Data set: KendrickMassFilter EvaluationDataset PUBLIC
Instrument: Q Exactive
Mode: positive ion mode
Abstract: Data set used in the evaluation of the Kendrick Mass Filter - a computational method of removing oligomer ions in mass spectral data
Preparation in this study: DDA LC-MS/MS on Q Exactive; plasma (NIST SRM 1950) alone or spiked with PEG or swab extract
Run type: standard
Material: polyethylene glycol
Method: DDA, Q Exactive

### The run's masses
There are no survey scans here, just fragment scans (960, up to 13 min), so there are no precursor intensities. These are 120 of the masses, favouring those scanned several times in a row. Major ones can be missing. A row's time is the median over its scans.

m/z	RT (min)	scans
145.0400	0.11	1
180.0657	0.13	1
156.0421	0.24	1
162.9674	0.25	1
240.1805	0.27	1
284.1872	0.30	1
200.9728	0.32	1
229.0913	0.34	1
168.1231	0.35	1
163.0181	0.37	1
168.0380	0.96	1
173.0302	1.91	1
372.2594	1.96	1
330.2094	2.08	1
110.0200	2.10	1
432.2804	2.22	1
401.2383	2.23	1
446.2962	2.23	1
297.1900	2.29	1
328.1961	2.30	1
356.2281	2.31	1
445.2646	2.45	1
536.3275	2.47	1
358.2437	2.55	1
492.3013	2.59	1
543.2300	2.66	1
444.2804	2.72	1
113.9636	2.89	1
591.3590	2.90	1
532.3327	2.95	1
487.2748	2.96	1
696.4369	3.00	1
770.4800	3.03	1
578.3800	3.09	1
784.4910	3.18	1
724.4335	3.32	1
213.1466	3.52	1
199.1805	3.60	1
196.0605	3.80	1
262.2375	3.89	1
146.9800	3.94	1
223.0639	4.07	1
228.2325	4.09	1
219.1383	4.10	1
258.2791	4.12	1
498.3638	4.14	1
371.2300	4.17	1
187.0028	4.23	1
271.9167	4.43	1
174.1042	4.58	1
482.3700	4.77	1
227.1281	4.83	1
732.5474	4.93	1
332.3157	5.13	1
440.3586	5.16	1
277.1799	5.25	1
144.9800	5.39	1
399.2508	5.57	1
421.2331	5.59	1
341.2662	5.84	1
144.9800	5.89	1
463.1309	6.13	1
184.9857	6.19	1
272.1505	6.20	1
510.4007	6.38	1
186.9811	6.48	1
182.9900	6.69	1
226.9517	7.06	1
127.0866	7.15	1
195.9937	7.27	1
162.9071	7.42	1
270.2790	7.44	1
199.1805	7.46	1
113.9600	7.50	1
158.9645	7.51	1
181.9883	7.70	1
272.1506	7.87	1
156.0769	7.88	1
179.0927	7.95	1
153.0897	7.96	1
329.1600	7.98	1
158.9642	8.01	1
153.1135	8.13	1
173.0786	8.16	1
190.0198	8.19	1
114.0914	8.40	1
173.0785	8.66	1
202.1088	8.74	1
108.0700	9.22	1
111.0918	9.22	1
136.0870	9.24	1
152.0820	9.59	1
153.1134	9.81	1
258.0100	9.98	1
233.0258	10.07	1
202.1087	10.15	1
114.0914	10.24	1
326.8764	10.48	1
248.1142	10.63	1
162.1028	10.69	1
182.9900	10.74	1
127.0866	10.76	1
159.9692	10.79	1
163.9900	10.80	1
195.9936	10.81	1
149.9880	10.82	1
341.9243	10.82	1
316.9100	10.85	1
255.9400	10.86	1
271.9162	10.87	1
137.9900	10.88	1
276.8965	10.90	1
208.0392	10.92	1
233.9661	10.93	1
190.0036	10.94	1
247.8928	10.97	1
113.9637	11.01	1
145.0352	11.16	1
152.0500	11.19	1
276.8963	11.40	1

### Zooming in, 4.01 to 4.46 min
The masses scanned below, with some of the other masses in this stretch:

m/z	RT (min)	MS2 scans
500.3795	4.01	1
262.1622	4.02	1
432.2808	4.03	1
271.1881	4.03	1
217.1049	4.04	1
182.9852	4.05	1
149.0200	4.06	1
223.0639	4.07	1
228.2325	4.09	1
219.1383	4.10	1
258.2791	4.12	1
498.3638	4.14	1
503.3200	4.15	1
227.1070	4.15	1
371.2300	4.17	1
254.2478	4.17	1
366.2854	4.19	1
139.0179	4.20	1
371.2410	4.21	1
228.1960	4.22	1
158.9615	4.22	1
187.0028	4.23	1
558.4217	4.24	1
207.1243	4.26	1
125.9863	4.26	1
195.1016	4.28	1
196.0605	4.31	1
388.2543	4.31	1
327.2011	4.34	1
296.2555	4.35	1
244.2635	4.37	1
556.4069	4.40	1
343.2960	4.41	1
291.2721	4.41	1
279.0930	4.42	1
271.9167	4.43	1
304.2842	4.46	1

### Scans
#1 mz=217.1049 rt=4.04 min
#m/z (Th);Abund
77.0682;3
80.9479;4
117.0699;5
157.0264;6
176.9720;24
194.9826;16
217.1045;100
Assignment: Reads as inorganic or metal-containing ion. This scan alone may not settle the call.

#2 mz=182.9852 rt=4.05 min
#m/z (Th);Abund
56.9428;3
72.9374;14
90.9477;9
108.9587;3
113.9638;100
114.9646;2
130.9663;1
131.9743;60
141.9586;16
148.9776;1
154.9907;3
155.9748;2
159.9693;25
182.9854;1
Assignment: Reads as inorganic or metal-containing ion.

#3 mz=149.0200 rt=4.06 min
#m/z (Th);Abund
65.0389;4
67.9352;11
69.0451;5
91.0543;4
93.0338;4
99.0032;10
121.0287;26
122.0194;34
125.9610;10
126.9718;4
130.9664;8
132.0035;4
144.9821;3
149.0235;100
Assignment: Low-mass fragments fit 93.0338 C6H5O+, 65.0389 C5H5+.

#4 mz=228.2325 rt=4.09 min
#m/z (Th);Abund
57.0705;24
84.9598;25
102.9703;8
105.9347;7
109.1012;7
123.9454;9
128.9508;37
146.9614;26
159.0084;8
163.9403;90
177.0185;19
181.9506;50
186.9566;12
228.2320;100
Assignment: Reads as inorganic or metal-containing ion.

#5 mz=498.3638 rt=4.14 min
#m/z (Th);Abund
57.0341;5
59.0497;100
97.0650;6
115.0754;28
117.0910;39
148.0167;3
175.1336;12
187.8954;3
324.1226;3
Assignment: C24H52NO9+; most likely C24H48O9 as [M+NH4]+. No structure assigned. Likely class: Organooxygen compounds.
Fragment ions:
m/z 57.0341 C3H5O+
m/z 59.0497 C3H7O+
m/z 97.0650 C6H9O+
m/z 115.0754 C6H11O2+
m/z 117.0910 C6H13O2+
m/z 175.1336 C9H19O3+

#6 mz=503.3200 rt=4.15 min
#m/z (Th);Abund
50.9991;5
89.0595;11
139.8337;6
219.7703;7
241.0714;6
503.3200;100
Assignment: Elutes with scan 5, and together they fit one molecule, C24H48O9, as [M+NH4]+ there and [M+Na]+ here. That would make the ion C24H48NaO9+.

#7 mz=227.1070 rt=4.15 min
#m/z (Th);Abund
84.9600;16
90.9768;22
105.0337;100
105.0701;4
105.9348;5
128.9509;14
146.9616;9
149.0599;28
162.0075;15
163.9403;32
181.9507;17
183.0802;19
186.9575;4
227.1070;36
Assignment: Tentative composition C15H15O2+. The call may need more than this one scan.
Fragment ions:
m/z 105.0337 C7H5O+
m/z 105.0701 C8H9+
m/z 149.0599 C9H9O2+ (C6H6 lost)
m/z 183.0802 C13H11O+ (C2H4O lost)
m/z 227.1070 precursor
Ranked candidates for C15H14O2 [M+H]+:
Pinosylvin methyl ether, COc1cc(O)cc(C=Cc2ccccc2)c1 27%
other 73%

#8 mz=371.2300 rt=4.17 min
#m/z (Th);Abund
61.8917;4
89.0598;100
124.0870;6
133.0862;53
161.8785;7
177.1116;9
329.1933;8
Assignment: Low-mass fragments fit 133.0862 C6H13O3+, 124.0870 C6H10N3+, 89.0598 C4H9O2+.

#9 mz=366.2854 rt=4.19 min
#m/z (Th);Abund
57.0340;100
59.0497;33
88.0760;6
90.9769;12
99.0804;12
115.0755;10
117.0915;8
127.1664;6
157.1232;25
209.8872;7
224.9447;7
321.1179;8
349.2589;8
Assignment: C18H40NO6+; most likely C18H36O6 as [M+NH4]+. No structure assigned.
Fragment ions:
m/z 57.0340 C3H5O+
m/z 59.0497 C3H7O+
m/z 99.0804 C6H11O+
m/z 115.0755 C6H11O2+
m/z 117.0915 C6H13O2+
m/z 157.1232 C9H17O2+
m/z 349.2589 C18H37O6+ (NH3 lost)
Ranked candidates for C18H36O6 [M+NH4]+:
C=CCOCC(C)OCC(C)OCC(C)OCC(C)OCC(C)O 38%
C=CCOC(C)COC(C)COC(C)COC(C)COC(C)CO 17%
CC1COC(C)COC(C)COC(C)COC(C)COC(C)CO1 16%
other 29%

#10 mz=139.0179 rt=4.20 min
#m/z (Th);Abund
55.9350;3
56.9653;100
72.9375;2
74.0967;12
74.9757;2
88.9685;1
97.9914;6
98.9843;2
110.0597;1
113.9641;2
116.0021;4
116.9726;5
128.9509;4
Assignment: Reads as inorganic or metal-containing ion.

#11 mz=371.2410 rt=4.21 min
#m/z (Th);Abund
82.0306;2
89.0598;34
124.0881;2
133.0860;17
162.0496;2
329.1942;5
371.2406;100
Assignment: Elutes with scan 9, and the two masses fit one molecule, C18H36O6, as [M+NH4]+ there and [M+Na]+ here. That would make the ion C18H36NaO6+.
Fragment ions:
m/z 89.0598 C4H9O2+
m/z 133.0860 C6H13O3+
m/z 329.1942 C15H30NaO6+ (C3H6 lost)
m/z 371.2406 precursor

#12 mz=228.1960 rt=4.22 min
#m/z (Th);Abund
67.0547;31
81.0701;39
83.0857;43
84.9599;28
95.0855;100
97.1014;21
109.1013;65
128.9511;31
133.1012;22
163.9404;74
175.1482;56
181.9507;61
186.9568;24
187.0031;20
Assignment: Ion formula C13H26NO2+; adduct and structure open.
Fragment ions:
m/z 67.0547 C5H7+
m/z 81.0701 C6H9+
m/z 83.0857 C6H11+
m/z 95.0855 C7H11+
m/z 97.1014 C7H13+
m/z 109.1013 C8H13+
m/z 133.1012 C10H13+
m/z 175.1482 C13H19+ (2 H2O + NH3 lost)

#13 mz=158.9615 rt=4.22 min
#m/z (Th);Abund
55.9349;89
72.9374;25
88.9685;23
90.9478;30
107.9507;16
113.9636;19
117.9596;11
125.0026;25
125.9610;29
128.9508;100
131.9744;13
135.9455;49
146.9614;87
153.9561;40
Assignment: Reads as salt cluster ion.

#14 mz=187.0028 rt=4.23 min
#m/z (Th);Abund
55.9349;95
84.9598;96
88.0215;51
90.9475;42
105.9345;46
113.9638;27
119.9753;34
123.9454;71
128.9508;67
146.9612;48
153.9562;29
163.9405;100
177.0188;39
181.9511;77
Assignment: Reads as inorganic or metal-containing ion.

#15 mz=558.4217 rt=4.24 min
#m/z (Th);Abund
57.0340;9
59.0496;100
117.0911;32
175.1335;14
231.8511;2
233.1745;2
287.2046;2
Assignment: Best structure, with high confidence: PPG (9), CC(O)COC(C)COC(C)COC(C)COC(C)COC(C)COC(C)COC(C)COC(C)CO (C27H56O10, [M+NH4]+).
Fragment ions:
m/z 57.0340 C3H5O+
m/z 59.0496 C3H7O+
m/z 117.0911 C6H13O2+
m/z 175.1335 C9H19O3+
Ranked candidates for C27H56O10 [M+NH4]+:
PPG (9), CC(O)COC(C)COC(C)COC(C)COC(C)COC(C)COC(C)COC(C)COC(C)CO 97%
other 3%

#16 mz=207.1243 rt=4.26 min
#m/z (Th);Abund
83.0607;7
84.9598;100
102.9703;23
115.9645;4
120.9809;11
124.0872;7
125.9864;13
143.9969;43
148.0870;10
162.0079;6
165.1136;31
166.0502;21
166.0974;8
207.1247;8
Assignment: Tentative composition C10H15N4O+. The call may need more than this one scan. Much of the strong signal is not assigned to this ion.

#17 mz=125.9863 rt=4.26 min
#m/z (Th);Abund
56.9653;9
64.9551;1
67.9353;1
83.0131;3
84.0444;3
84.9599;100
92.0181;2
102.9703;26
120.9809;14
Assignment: Likely calcium adduct ion: CaC3H4NO2+.

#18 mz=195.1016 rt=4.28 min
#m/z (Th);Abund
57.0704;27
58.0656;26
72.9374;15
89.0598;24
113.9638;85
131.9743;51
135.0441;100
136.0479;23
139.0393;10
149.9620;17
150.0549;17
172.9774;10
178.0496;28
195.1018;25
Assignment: Tentative composition C11H15O3+.

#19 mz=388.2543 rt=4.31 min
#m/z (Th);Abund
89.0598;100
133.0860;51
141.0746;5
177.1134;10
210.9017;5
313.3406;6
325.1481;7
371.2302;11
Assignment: Tentatively Octaethylene glycol, OCCOCCOCCOCCOCCOCCOCCOCCO (C16H34O9, [M+NH4]+). Likely class: Organooxygen compounds.
Fragment ions:
m/z 89.0598 C4H9O2+
m/z 133.0860 C6H13O3+
Ranked candidates for C16H34O9 [M+NH4]+:
Octaethylene glycol, OCCOCCOCCOCCOCCOCCOCCOCCO 60%
other 40%

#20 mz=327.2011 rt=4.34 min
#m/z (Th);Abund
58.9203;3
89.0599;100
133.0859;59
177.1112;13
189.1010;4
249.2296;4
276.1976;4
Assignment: heptaethylene glycol, OCCOCCOCCOCCOCCOCCOCCO or a close isomer (C14H30O8, [M+H]+). Likely class: Organooxygen compounds.
Fragment ions:
m/z 89.0599 C4H9O2+
m/z 133.0859 C6H13O3+
Ranked candidates for C14H30O8 [M+H]+:
heptaethylene glycol, OCCOCCOCCOCCOCCOCCOCCO 48%
other 52%

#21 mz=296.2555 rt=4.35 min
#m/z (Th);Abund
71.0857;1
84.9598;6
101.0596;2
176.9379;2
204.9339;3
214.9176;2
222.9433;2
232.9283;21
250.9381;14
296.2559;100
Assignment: Reads as inorganic or metal-containing ion.

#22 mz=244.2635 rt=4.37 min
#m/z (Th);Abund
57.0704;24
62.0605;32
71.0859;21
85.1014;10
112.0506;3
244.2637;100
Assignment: C15H34NO+; most likely C15H33NO as [M+H]+. No structure assigned.
Fragment ions:
m/z 57.0704 C4H9+
m/z 62.0605 C2H8NO+
m/z 71.0859 C5H11+
m/z 85.1014 C6H13+
m/z 244.2637 precursor
Ranked candidates for C15H33NO [M+H]+:
2-(tridecan-2-ylamino)ethanol, CCCCCCCCCCCC(C)NCCO 16%
other 84%

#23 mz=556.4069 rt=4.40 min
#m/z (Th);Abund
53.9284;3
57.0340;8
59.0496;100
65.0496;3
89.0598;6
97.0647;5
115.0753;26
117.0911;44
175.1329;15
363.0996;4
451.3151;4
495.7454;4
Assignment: C27H58NO10+; most likely C27H54O10 as [M+NH4]+. No structure assigned. Likely class: Organooxygen compounds.
Fragment ions:
m/z 57.0340 C3H5O+
m/z 59.0496 C3H7O+
m/z 89.0598 C4H9O2+
m/z 97.0647 C6H9O+
m/z 115.0753 C6H11O2+
m/z 117.0911 C6H13O2+
m/z 175.1329 C9H19O3+
Ranked candidates for C27H54O10 [M+NH4]+:
CC(O)COC(C)COC(C)COC(C)COC(C)COC(C)COC(C)COC(C)COCC1CO1 (in silico) 11%
CC(CO)OCC(C)OCC(C)OCC(C)OCC(C)OCC(C)OCC(C)OCC(C)OCC1CO1 (in silico) 3%
other 86%

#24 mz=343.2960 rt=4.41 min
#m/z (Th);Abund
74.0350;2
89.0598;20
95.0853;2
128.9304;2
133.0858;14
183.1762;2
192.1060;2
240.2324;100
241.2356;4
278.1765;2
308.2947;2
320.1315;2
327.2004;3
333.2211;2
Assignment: Ion formula C19H39N2O3+; adduct and structure open.
Fragment ions:
m/z 240.2324 C15H30NO+

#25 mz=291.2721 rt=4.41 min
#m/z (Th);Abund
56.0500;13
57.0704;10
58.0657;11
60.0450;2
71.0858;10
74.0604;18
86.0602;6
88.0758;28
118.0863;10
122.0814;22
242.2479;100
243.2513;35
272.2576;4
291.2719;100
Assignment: Low-mass fragments fit 88.0758 C4H10NO+, 86.0602 C4H8NO+, 74.0604 C3H8NO+, 71.0858 C5H11+, 58.0657 C3H8N+, 57.0704 C4H9+, 56.0500 C3H6N+.

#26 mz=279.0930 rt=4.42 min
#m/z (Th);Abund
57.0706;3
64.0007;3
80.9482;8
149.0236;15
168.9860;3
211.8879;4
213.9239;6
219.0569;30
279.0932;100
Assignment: Ion formula C18H16OP+; adduct and structure open.

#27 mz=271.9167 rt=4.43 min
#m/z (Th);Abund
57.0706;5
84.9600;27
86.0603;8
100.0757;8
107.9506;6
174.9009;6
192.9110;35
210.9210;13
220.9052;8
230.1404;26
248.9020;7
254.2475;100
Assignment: Reads as inorganic or metal-containing ion.

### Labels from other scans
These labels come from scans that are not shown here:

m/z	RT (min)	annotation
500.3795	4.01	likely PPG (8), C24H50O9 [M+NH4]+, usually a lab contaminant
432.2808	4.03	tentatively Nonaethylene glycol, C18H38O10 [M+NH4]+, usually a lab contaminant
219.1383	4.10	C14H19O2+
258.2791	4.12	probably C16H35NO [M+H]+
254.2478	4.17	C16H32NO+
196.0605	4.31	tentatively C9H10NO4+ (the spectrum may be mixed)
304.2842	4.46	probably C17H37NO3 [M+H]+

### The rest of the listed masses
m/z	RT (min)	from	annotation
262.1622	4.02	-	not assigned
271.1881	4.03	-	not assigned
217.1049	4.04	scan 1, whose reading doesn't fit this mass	not assigned
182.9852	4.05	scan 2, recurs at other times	probably an inorganic or metal-containing ion (perhaps background, or a peak's tail)
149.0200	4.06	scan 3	not assigned
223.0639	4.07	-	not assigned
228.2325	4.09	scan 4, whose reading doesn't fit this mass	not assigned
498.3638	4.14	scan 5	probably C24H48O9 [M+NH4]+
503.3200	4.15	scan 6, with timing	probably [M+Na]+ of the molecule that gives 498.3638 (C24H48O9)
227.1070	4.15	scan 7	tentatively C15H15O2+
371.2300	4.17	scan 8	not assigned
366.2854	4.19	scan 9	probably C18H36O6 [M+NH4]+
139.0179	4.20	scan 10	probably an inorganic or metal-containing ion
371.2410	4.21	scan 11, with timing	probably [M+Na]+ of the molecule that gives 366.2854 (C18H36O6)
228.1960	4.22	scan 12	C13H26NO2+
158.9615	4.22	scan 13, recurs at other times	probably a salt cluster ion (perhaps background, or a peak's tail)
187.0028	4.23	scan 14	probably an inorganic or metal-containing ion
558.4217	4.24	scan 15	PPG (9), C27H56O10 [M+NH4]+, usually a lab contaminant
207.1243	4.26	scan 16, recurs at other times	tentatively C10H15N4O+ (the spectrum may be mixed) (perhaps background, or a peak's tail)
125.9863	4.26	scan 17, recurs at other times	probably a calcium adduct ion (perhaps background, or a peak's tail)
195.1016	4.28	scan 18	tentatively C11H15O3+
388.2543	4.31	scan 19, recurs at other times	tentatively Octaethylene glycol, C16H34O9 [M+NH4]+, usually a lab contaminant (perhaps background, or a peak's tail)
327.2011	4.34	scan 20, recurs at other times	heptaethylene glycol or an isomer, C14H30O8 [M+H]+, usually a lab contaminant (perhaps background, or a peak's tail)
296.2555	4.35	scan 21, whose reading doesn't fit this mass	not assigned
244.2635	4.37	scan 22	probably C15H33NO [M+H]+
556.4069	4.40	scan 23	probably C27H54O10 [M+NH4]+
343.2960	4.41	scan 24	C19H39N2O3+
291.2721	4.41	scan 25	not assigned
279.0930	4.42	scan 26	probably C18H16OP+
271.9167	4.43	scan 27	probably an inorganic or metal-containing ion

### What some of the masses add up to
- At 4.14 min, 2 masses probably come from one molecule, C24H48O9: 498.3638 [M+NH4]+ and 503.3200 [M+Na]+.
- At 4.19 min, 2 masses probably come from one molecule, C18H36O6: 366.2854 [M+NH4]+ and 371.2410 [M+Na]+.